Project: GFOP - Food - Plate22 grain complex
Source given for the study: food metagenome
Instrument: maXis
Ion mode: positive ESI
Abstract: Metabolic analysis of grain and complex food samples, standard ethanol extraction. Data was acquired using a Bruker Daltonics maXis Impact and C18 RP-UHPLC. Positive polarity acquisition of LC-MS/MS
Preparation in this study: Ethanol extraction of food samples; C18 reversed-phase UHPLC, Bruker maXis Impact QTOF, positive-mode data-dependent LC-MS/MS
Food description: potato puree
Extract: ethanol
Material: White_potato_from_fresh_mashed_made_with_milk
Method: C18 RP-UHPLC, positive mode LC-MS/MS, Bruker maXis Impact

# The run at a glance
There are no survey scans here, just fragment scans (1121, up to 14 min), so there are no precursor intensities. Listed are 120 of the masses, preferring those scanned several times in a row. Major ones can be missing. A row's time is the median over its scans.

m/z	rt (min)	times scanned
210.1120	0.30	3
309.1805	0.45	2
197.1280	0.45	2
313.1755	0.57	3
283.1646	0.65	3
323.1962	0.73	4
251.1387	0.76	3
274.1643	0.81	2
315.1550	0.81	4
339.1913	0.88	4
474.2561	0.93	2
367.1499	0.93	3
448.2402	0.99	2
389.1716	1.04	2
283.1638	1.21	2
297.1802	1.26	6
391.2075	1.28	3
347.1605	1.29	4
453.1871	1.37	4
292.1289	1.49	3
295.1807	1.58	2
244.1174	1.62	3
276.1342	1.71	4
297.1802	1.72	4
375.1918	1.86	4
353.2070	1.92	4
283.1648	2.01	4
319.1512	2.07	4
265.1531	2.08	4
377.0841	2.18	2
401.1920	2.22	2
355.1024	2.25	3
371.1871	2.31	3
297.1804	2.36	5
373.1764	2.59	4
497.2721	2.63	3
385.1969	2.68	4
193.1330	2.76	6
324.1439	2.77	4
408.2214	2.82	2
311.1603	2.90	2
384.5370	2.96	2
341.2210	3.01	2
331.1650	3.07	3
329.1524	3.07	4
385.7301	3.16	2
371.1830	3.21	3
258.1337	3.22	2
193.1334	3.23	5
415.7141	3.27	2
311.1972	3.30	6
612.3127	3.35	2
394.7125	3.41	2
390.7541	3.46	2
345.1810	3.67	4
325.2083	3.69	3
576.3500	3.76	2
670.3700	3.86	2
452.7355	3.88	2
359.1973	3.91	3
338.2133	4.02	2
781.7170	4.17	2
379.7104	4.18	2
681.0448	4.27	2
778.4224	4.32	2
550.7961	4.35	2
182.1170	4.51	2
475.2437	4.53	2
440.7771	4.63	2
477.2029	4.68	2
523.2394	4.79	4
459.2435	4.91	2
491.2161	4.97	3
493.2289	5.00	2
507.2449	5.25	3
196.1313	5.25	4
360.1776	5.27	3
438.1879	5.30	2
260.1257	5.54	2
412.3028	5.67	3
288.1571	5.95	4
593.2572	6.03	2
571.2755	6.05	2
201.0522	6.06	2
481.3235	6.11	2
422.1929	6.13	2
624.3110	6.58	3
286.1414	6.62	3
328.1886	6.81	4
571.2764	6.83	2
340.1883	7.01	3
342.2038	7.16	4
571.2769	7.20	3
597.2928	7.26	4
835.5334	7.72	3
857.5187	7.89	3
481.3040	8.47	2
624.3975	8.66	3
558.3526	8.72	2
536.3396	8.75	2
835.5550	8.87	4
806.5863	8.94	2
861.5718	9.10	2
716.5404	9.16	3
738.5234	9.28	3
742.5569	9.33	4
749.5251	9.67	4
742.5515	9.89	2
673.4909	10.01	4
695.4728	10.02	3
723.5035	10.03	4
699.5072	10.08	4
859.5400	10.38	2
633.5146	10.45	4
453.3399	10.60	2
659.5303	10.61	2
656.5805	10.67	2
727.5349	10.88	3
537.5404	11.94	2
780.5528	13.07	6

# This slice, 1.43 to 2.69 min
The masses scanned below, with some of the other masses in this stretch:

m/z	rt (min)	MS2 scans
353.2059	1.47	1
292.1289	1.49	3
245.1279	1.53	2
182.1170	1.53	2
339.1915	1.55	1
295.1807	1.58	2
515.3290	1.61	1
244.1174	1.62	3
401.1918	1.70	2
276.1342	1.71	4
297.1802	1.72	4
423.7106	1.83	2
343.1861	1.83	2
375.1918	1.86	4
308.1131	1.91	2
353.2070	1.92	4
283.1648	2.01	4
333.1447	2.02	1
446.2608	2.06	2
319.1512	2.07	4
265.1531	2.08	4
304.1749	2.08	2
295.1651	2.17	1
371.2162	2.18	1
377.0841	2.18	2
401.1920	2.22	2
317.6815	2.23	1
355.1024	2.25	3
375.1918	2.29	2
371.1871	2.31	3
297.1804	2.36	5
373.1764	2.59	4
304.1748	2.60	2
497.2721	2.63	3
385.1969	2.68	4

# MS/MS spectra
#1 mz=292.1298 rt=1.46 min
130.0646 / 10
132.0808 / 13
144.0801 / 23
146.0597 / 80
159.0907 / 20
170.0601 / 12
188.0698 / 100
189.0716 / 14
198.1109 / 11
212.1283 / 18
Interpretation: Tentatively NC(CO)C(=O)NC(Cc1c[nH]c2ccccc12)C(=O)O or a related isomer (C14H17N3O4, [M+H]+). Confidence 0.65. Class: Carboxylic acids and derivatives.
Peak formulas, by exact mass: m/z 130.0646 C9H8N+; m/z 132.0808 C9H10N+; m/z 144.0801 C10H10N+; m/z 146.0597 C9H8NO+; m/z 159.0907 C10H11N2+; m/z 170.0601 C11H8NO+; m/z 188.0698 C11H10NO2+; m/z 198.1109 C10H16NO3+

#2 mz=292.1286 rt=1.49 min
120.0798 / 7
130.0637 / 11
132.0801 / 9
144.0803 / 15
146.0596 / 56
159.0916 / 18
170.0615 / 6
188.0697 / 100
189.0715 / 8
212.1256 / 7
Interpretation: Tentatively NC(CO)C(=O)NC(Cc1c[nH]c2ccccc12)C(=O)O or a related isomer (C14H17N3O4, [M+H]+). Confidence 0.67.
Peak formulas, by exact mass: m/z 120.0798 C8H10N+; m/z 130.0637 C9H8N+; m/z 132.0801 C9H10N+; m/z 144.0803 C10H10N+; m/z 146.0596 C9H8NO+; m/z 159.0916 C10H11N2+; m/z 188.0697 C11H10NO2+

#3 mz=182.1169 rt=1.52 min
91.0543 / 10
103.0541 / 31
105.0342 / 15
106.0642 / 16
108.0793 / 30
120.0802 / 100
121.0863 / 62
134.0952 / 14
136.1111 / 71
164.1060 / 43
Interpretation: C10H16NO2+; most likely C10H15NO2 as [M+H]+. No structure assigned. Confidence 0.96.
Peak formulas, by exact mass: m/z 91.0543 C7H7+; m/z 103.0541 C8H7+; m/z 105.0342 C7H5O+; m/z 106.0642 C7H8N+; m/z 108.0793 C7H10N+; m/z 120.0802 C8H10N+; m/z 134.0952 C9H12N+; m/z 136.1111 C9H14N+; m/z 164.1060 C10H14NO+

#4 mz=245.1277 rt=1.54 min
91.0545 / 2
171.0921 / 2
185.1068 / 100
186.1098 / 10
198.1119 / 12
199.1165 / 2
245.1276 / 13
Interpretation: C14H17N2O2+; most likely C14H16N2O2 as [M+H]+. No structure assigned. Confidence 0.96.
Peak formulas, by exact mass: m/z 185.1068 C12H13N2+; m/z 245.1276 C14H17N2O2+ (precursor)

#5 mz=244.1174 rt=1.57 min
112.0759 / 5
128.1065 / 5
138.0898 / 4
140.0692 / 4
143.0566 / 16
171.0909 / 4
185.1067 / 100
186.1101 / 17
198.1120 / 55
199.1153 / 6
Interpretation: Tentative composition C11H18NO5+. Some main peaks are unassigned, so the spectrum may be mixed.

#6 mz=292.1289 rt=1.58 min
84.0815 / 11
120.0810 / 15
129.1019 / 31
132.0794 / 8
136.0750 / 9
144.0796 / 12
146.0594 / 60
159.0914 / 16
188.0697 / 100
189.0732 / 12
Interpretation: Tentatively NC(CO)C(=O)NC(Cc1c[nH]c2ccccc12)C(=O)O or a related isomer (C14H17N3O4, [M+H]+). Confidence 0.65.
Peak formulas, by exact mass: m/z 84.0815 C5H10N+; m/z 120.0810 C8H10N+; m/z 129.1019 C6H13N2O+; m/z 132.0794 C9H10N+; m/z 136.0750 C8H10NO+; m/z 144.0796 C10H10N+; m/z 146.0594 C9H8NO+; m/z 159.0914 C10H11N2+; m/z 188.0697 C11H10NO2+

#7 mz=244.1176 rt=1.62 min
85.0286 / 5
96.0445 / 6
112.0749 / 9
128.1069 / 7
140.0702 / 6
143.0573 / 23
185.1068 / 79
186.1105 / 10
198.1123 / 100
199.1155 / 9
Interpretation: Tentative composition C11H18NO5+. Confidence 0.53.
Peak formulas, by exact mass: m/z 85.0286 C4H5O2+; m/z 96.0445 C5H6NO+; m/z 112.0749 C6H10NO+; m/z 128.1069 C7H14NO+; m/z 140.0702 C7H10NO2+; m/z 198.1123 C10H16NO3+

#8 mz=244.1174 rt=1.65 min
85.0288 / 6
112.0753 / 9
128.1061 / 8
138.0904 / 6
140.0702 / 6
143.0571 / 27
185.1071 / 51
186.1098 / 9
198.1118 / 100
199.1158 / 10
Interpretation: Tentative composition C11H18NO5+. Confidence 0.53.
Peak formulas, by exact mass: m/z 85.0288 C4H5O2+; m/z 112.0753 C6H10NO+; m/z 128.1061 C7H14NO+; m/z 138.0904 C8H12NO+; m/z 140.0702 C7H10NO2+; m/z 198.1118 C10H16NO3+

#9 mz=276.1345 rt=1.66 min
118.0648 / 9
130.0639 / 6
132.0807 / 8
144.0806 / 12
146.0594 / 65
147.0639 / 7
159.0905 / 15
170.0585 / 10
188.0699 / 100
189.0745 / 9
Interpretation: Likely Alanyl-tryptophan, CC(N)C(=O)NC(Cc1c[nH]c2ccccc12)C(=O)O or a close isomer (C14H17N3O3, [M+H]+). Confidence 0.71.
Peak formulas, by exact mass: m/z 118.0648 C8H8N+; m/z 130.0639 C9H8N+; m/z 132.0807 C9H10N+; m/z 144.0806 C10H10N+; m/z 146.0594 C9H8NO+; m/z 159.0905 C10H11N2+; m/z 170.0585 C11H8NO+; m/z 188.0699 C11H10NO2+

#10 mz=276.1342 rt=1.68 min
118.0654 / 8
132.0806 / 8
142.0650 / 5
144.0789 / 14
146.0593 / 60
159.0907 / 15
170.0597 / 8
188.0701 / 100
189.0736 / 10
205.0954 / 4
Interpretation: Likely Alanyl-tryptophan, CC(N)C(=O)NC(Cc1c[nH]c2ccccc12)C(=O)O or a close isomer (C14H17N3O3, [M+H]+). Confidence 0.71.
Peak formulas, by exact mass: m/z 118.0654 C8H8N+; m/z 132.0806 C9H10N+; m/z 142.0650 C10H8N+; m/z 144.0789 C10H10N+; m/z 146.0593 C9H8NO+; m/z 159.0907 C10H11N2+; m/z 170.0597 C11H8NO+; m/z 188.0701 C11H10NO2+; m/z 205.0954 C11H13N2O2+

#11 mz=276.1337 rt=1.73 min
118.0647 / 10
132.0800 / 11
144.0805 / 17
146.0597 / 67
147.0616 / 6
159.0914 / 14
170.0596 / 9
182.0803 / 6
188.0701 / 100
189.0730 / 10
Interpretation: Likely Alanyl-tryptophan, CC(N)C(=O)NC(Cc1c[nH]c2ccccc12)C(=O)O or a close isomer (C14H17N3O3, [M+H]+). Confidence 0.71.
Peak formulas, by exact mass: m/z 118.0647 C8H8N+; m/z 132.0800 C9H10N+; m/z 144.0805 C10H10N+; m/z 146.0597 C9H8NO+; m/z 159.0914 C10H11N2+; m/z 170.0596 C11H8NO+; m/z 182.0803 C9H12NO3+; m/z 188.0701 C11H10NO2+

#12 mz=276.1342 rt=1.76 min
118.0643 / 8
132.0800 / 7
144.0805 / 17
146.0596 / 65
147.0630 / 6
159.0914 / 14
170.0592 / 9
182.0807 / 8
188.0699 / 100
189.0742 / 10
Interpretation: Likely Alanyl-tryptophan, CC(N)C(=O)NC(Cc1c[nH]c2ccccc12)C(=O)O or a close isomer (C14H17N3O3, [M+H]+). Confidence 0.71.
Peak formulas, by exact mass: m/z 118.0643 C8H8N+; m/z 132.0800 C9H10N+; m/z 144.0805 C10H10N+; m/z 146.0596 C9H8NO+; m/z 159.0914 C10H11N2+; m/z 170.0592 C11H8NO+; m/z 182.0807 C9H12NO3+; m/z 188.0699 C11H10NO2+

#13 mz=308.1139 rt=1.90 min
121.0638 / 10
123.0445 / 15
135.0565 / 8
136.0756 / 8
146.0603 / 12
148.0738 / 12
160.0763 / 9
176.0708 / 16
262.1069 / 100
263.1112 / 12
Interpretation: Tentative composition C15H18NO6+. Confidence 0.76.
Peak formulas, by exact mass: m/z 121.0638 C8H9O+; m/z 123.0445 C7H7O2+; m/z 136.0756 C8H10NO+; m/z 146.0603 C9H8NO+; m/z 148.0738 C9H10NO+; m/z 160.0763 C10H10NO+; m/z 176.0708 C10H10NO2+; m/z 262.1069 C14H16NO4+

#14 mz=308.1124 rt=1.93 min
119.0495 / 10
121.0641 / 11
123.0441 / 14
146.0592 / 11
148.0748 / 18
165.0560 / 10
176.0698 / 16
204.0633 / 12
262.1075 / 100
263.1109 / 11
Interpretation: Tentative composition C15H18NO6+. Confidence 0.76.
Peak formulas, by exact mass: m/z 119.0495 C8H7O+; m/z 121.0641 C8H9O+; m/z 123.0441 C7H7O2+; m/z 146.0592 C9H8NO+; m/z 148.0748 C9H10NO+; m/z 176.0698 C10H10NO2+; m/z 204.0633 C11H10NO3+; m/z 262.1075 C14H16NO4+

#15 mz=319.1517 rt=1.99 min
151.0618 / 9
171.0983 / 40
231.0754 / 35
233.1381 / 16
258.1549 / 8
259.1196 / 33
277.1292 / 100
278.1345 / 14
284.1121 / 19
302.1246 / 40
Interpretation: Tentative composition C14H19N6O3+. Confidence 0.77.
Peak formulas, by exact mass: m/z 151.0618 C6H7N4O+; m/z 231.0754 C12H11N2O3+; m/z 233.1381 C12H17N4O+; m/z 259.1196 C13H15N4O2+; m/z 277.1292 C13H17N4O3+; m/z 284.1121 C14H14N5O2+; m/z 302.1246 C14H16N5O3+

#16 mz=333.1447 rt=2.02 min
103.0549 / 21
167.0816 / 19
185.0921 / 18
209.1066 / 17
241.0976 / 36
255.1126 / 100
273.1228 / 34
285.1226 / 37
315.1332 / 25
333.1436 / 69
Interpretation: Tentative composition C17H21N2O5+. Confidence 0.55.
Peak formulas, by exact mass: m/z 103.0549 C8H7+; m/z 167.0816 C8H11N2O2+; m/z 185.0921 C8H13N2O3+; m/z 209.1066 C14H13N2+; m/z 241.0976 C14H13N2O2+; m/z 255.1126 C15H15N2O2+; m/z 273.1228 C15H17N2O3+; m/z 285.1226 C16H17N2O3+; m/z 315.1332 C17H19N2O4+; m/z 333.1436 C17H21N2O5+ (precursor)

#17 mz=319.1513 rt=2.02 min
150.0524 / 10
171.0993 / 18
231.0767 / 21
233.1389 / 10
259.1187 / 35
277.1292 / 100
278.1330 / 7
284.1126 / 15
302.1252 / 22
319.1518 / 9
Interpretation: Tentative composition C14H19N6O3+. Confidence 0.77.
Peak formulas, by exact mass: m/z 231.0767 C12H11N2O3+; m/z 233.1389 C12H17N4O+; m/z 259.1187 C13H15N4O2+; m/z 277.1292 C13H17N4O3+; m/z 284.1126 C14H14N5O2+; m/z 302.1252 C14H16N5O3+; m/z 319.1518 C14H19N6O3+ (precursor)

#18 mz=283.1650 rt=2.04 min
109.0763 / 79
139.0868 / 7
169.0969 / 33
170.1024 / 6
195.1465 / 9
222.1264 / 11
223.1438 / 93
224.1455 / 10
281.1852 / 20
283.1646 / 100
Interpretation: Tentative composition C14H23N2O4+. Another ion of the same compound would help confirm this. Confidence 0.81.
Peak formulas, by exact mass: m/z 109.0763 C6H9N2+; m/z 139.0868 C7H11N2O+; m/z 169.0969 C8H13N2O2+; m/z 195.1465 C11H19N2O+; m/z 223.1438 C12H19N2O2+; m/z 283.1646 C14H23N2O4+ (precursor)

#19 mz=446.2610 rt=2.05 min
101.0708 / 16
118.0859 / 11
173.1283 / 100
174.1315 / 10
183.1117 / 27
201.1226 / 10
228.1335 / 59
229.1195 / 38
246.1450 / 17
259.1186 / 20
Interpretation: C19H36N5O7+; most likely C19H35N5O7 as [M+H]+. No structure assigned. Confidence 0.87.
Peak formulas, by exact mass: m/z 101.0708 C4H9N2O+; m/z 118.0859 C5H12NO2+; m/z 173.1283 C8H17N2O2+; m/z 183.1117 C9H15N2O2+; m/z 201.1226 C9H17N2O3+; m/z 228.1335 C10H18N3O3+; m/z 246.1450 C10H20N3O4+; m/z 259.1186 C12H19O6+

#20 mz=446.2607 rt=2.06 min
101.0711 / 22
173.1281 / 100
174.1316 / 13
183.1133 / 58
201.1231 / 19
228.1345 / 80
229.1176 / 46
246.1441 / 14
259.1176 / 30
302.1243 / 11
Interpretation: C19H36N5O7+; most likely C19H35N5O7 as [M+H]+. No structure assigned. Confidence 0.88.
Peak formulas, by exact mass: m/z 101.0711 C4H9N2O+; m/z 173.1281 C8H17N2O2+; m/z 183.1133 C9H15N2O2+; m/z 201.1231 C9H17N2O3+; m/z 228.1345 C10H18N3O3+; m/z 229.1176 C10H17N2O4+; m/z 246.1441 C10H20N3O4+; m/z 259.1176 C12H19O6+; m/z 302.1243 C13H20NO7+

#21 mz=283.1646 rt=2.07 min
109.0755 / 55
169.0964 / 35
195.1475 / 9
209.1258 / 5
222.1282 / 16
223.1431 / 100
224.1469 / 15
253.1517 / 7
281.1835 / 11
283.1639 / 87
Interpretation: Tentative composition C14H23N2O4+. Another ion of the same compound would help confirm this. Confidence 0.89.
Peak formulas, by exact mass: m/z 109.0755 C6H9N2+; m/z 169.0964 C8H13N2O2+; m/z 195.1475 C11H19N2O+; m/z 209.1258 C11H17N2O2+; m/z 223.1431 C12H19N2O2+; m/z 253.1517 C13H21N2O3+; m/z 283.1639 C14H23N2O4+ (precursor)

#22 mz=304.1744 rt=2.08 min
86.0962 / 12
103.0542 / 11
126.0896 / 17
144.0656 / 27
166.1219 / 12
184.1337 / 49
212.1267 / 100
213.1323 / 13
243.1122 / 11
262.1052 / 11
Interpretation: Tentative composition C14H26NO6+. Confidence 0.59.
Peak formulas, by exact mass: m/z 86.0962 C5H12N+; m/z 103.0542 C8H7+; m/z 126.0896 C7H12NO+; m/z 144.0656 C6H10NO3+; m/z 166.1219 C10H16NO+; m/z 184.1337 C10H18NO2+; m/z 212.1267 C11H18NO3+

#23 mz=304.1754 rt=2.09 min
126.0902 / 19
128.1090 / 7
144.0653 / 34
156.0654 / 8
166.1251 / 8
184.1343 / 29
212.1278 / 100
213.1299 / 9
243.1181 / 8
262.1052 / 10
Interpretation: Tentative composition C14H26NO6+. Confidence 0.59.
Peak formulas, by exact mass: m/z 126.0902 C7H12NO+; m/z 144.0653 C6H10NO3+; m/z 156.0654 C7H10NO3+; m/z 184.1343 C10H18NO2+; m/z 212.1278 C11H18NO3+

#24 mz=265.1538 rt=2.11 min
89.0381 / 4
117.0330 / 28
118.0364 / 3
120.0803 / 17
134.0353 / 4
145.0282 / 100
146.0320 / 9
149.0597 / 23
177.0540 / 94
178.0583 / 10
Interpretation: C14H20N2O3, seen as [M+H]+; assigned to Feruloylputrescine, COc1cc(C=CC(=O)NCCCCN)ccc1O. Confidence 0.96.
Chance of each structure for C14H20N2O3 [M+H]+: 0.96 Feruloylputrescine, COc1cc(C=CC(=O)NCCCCN)ccc1O; 0.04 none of these
Peak formulas, by exact mass: m/z 89.0381 C7H5+; m/z 117.0330 C8H5O+; m/z 120.0803 C8H10N+; m/z 145.0282 C9H5O2+; m/z 149.0597 C9H9O2+ from *C=Cc1ccc(O)c(OC)c1; m/z 177.0540 C10H9O3+ feruloyl acylium

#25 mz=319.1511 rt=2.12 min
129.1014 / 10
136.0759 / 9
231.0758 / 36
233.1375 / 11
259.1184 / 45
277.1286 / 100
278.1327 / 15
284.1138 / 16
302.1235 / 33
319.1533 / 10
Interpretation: Tentative composition C14H19N6O3+. Confidence 0.77.
Peak formulas, by exact mass: m/z 129.1014 C6H13N2O+; m/z 136.0759 C8H10NO+; m/z 231.0758 C12H11N2O3+; m/z 259.1184 C13H15N4O2+; m/z 277.1286 C13H17N4O3+; m/z 284.1138 C14H14N5O2+; m/z 302.1235 C14H16N5O3+

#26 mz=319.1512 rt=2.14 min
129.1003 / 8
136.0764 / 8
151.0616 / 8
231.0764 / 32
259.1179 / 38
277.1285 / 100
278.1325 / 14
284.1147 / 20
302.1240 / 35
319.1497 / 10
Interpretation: Tentative composition C14H19N6O3+. Confidence 0.77.
Peak formulas, by exact mass: m/z 136.0764 C8H10NO+; m/z 151.0616 C6H7N4O+; m/z 231.0764 C12H11N2O3+; m/z 259.1179 C13H15N4O2+; m/z 277.1285 C13H17N4O3+; m/z 284.1147 C14H14N5O2+; m/z 302.1240 C14H16N5O3+

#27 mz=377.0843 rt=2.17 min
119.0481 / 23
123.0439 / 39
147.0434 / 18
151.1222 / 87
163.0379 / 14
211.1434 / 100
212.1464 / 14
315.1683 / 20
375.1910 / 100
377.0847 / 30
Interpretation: Ion formula C16H18NaO9+; adduct and structure open. Another ion of the same compound would help confirm this. Some main peaks are unassigned, so the spectrum may be mixed.

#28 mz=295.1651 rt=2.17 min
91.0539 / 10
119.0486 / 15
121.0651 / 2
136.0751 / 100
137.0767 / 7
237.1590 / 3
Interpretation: H-Tyr-Leu-OH, CC(C)CC(NC(=O)C(N)Cc1ccc(O)cc1)C(=O)O or a close isomer (C15H22N2O4, [M+H]+). Confidence 0.95.
Chance of each structure for C15H22N2O4 [M+H]+: 0.41 H-Tyr-Leu-OH, CC(C)CC(NC(=O)C(N)Cc1ccc(O)cc1)C(=O)O; 0.09 H-Tyr-Ile-OH, CCC(C)C(NC(=O)C(N)Cc1ccc(O)cc1)C(=O)O; 0.50 none of these
Peak formulas, by exact mass: m/z 91.0539 C7H7+; m/z 119.0486 C8H7O+; m/z 136.0751 C8H10NO+

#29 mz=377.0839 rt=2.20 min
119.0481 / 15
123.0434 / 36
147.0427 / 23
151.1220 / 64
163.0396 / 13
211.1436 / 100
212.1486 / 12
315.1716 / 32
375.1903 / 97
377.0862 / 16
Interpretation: Ion formula C16H18NaO9+; adduct and structure open. Another ion of the same compound would help confirm this. Some main peaks are unassigned, so the spectrum may be mixed.

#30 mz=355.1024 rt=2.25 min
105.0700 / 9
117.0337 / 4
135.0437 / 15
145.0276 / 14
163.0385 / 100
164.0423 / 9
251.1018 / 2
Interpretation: Likely Chlorogenic Acid, O=C(C=Cc1ccc(O)c(O)c1)OC1CC(O)(C(=O)O)CC(O)C1O (C16H18O9, [M+H]+). Confidence 0.71.
Chance of each structure for C16H18O9 [M+H]+: 0.71 Chlorogenic Acid, O=C(C=Cc1ccc(O)c(O)c1)OC1CC(O)(C(=O)O)CC(O)C1O; 0.04 Cryptochlorogenic acid, O=C(C=Cc1ccc(O)c(O)c1)OC1C(O)CC(O)(C(=O)O)CC1O; 0.25 none of these
Peak formulas, by exact mass: m/z 105.0700 C8H9+; m/z 117.0337 C8H5O+; m/z 135.0437 C8H7O2+ from *C=Cc1ccc(O)c(O)c1; m/z 145.0276 C9H5O2+; m/z 163.0385 C9H7O3+ caffeoyl acylium

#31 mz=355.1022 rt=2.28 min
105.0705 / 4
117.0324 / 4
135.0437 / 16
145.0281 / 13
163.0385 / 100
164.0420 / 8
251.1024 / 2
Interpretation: Likely Chlorogenic Acid, O=C(C=Cc1ccc(O)c(O)c1)OC1CC(O)(C(=O)O)CC(O)C1O (C16H18O9, [M+H]+). Confidence 0.71. Class: Cinnamic acids and derivatives.
Chance of each structure for C16H18O9 [M+H]+: 0.71 Chlorogenic Acid, O=C(C=Cc1ccc(O)c(O)c1)OC1CC(O)(C(=O)O)CC(O)C1O; 0.04 Cryptochlorogenic acid, O=C(C=Cc1ccc(O)c(O)c1)OC1C(O)CC(O)(C(=O)O)CC1O; 0.25 none of these
Peak formulas, by exact mass: m/z 117.0324 C8H5O+; m/z 135.0437 C8H7O2+ from *C=Cc1ccc(O)c(O)c1; m/z 145.0281 C9H5O2+; m/z 163.0385 C9H7O3+ caffeoyl acylium

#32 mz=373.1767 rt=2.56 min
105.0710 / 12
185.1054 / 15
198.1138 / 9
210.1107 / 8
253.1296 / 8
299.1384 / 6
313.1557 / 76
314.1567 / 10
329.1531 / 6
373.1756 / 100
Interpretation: Tentative composition C20H25N2O5+. This scan alone may not settle the call. Confidence 0.69.
Peak formulas, by exact mass: m/z 105.0710 C8H9+; m/z 185.1054 C12H13N2+; m/z 210.1107 C11H16NO3+; m/z 299.1384 C17H19N2O3+; m/z 313.1557 C18H21N2O3+; m/z 373.1756 C20H25N2O5+ (precursor)

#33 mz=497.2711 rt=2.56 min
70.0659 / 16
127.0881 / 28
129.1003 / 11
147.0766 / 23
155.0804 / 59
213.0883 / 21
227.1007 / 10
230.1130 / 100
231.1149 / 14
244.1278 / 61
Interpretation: Tentatively CCC(C)C(NC(=O)C1CCCN1C(=O)CN)C(=O)N1CCCC1C(=O)NC(CC(N)=O)C(=O)O or a related isomer (C22H36N6O7, [M+H]+). Confidence 0.52.
Peak formulas, by exact mass: m/z 70.0659 C4H8N+; m/z 147.0766 C5H11N2O3+; m/z 155.0804 C7H11N2O2+; m/z 230.1130 C9H16N3O4+; m/z 244.1278 C10H18N3O4+

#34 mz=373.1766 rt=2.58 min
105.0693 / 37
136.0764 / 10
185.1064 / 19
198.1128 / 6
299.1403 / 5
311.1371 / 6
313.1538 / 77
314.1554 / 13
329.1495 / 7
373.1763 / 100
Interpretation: Tentative composition C20H25N2O5+. This scan alone may not settle the call. Confidence 0.69.
Peak formulas, by exact mass: m/z 105.0693 C8H9+; m/z 136.0764 C8H10NO+; m/z 185.1064 C12H13N2+; m/z 198.1128 C10H16NO3+; m/z 299.1403 C17H19N2O3+; m/z 311.1371 C18H19N2O3+; m/z 313.1538 C18H21N2O3+; m/z 329.1495 C18H21N2O4+; m/z 373.1763 C20H25N2O5+ (precursor)

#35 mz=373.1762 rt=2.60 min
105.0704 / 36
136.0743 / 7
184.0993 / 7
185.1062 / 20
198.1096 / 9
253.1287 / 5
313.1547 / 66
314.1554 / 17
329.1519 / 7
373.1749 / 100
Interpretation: Tentative composition C20H25N2O5+. This scan alone may not settle the call. Confidence 0.71.
Peak formulas, by exact mass: m/z 105.0704 C8H9+; m/z 136.0743 C8H10NO+; m/z 185.1062 C12H13N2+; m/z 198.1096 C10H16NO3+; m/z 313.1547 C18H21N2O3+; m/z 329.1519 C18H21N2O4+; m/z 373.1749 C20H25N2O5+ (precursor)

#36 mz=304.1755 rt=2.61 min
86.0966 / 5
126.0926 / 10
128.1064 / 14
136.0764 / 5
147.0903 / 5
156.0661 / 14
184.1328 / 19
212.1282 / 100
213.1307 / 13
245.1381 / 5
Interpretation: Tentative composition C14H26NO6+. Confidence 0.59.
Peak formulas, by exact mass: m/z 86.0966 C5H12N+; m/z 126.0926 C7H12NO+; m/z 128.1064 C7H14NO+; m/z 136.0764 C8H10NO+; m/z 156.0661 C7H10NO3+; m/z 184.1328 C10H18NO2+; m/z 212.1282 C11H18NO3+; m/z 245.1381 C12H21O5+

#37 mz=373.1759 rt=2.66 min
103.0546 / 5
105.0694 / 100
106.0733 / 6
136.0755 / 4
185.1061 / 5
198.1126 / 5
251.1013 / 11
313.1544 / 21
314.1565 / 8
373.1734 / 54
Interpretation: C20H25N2O5+; most likely C20H24N2O5 as [M+H]+. No structure assigned. Confidence 0.73.
Peak formulas, by exact mass: m/z 103.0546 C8H7+; m/z 105.0694 C8H9+; m/z 185.1061 C12H13N2+; m/z 198.1126 C10H16NO3+; m/z 251.1013 C12H15N2O4+; m/z 313.1544 C18H21N2O3+; m/z 373.1734 C20H25N2O5+ (precursor)

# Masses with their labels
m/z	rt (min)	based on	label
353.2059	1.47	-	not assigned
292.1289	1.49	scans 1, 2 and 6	tentatively NC(CO)C(=O)NC(Cc1c[nH]c2ccccc12)C(=O)O or an isomer, C14H17N3O4 [M+H]+
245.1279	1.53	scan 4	probably C14H16N2O2 [M+H]+
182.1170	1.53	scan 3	probably C10H15NO2 [M+H]+
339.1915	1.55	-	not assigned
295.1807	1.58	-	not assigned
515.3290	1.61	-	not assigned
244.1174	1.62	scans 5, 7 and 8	tentatively C11H18NO5+ (the spectrum may be mixed)
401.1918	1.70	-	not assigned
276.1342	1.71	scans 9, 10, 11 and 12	likely Alanyl-tryptophan or an isomer, C14H17N3O3 [M+H]+
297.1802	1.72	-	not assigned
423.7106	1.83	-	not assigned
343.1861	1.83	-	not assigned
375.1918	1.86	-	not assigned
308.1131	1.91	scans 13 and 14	tentatively C15H18NO6+
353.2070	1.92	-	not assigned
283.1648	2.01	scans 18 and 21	tentatively C14H23N2O4+
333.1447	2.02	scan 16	tentatively C17H21N2O5+
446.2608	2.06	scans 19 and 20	probably C19H35N5O7 [M+H]+
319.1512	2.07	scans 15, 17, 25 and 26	tentatively C14H19N6O3+
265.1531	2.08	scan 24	Feruloylputrescine, C14H20N2O3 [M+H]+
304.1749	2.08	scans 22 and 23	tentatively C14H26NO6+
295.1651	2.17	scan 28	H-Tyr-Leu-OH or an isomer, C15H22N2O4 [M+H]+
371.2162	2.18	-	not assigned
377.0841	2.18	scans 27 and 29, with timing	probably [M+Na]+ of the molecule that gives 355.1024 (likely Chlorogenic Acid)
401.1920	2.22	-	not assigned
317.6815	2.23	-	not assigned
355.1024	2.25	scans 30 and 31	likely Chlorogenic Acid, C16H18O9 [M+H]+
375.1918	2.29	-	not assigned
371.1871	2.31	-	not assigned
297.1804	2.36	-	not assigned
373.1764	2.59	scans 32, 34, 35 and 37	probably C20H24N2O5 [M+H]+
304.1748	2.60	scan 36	tentatively C14H26NO6+
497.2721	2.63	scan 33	tentatively CCC(C)C(NC(=O)C1CCCN1C(=O)CN)C(=O)N1CCCC1C(=O)NC(CC(N)=O)C(=O)O or an isomer, C22H36N6O7 [M+H]+
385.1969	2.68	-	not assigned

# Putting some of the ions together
- At 2.25 min, 2 masses probably come from one molecule, likely Chlorogenic Acid (C16H18O9): 355.1024 [M+H]+ and 377.0841 [M+Na]+.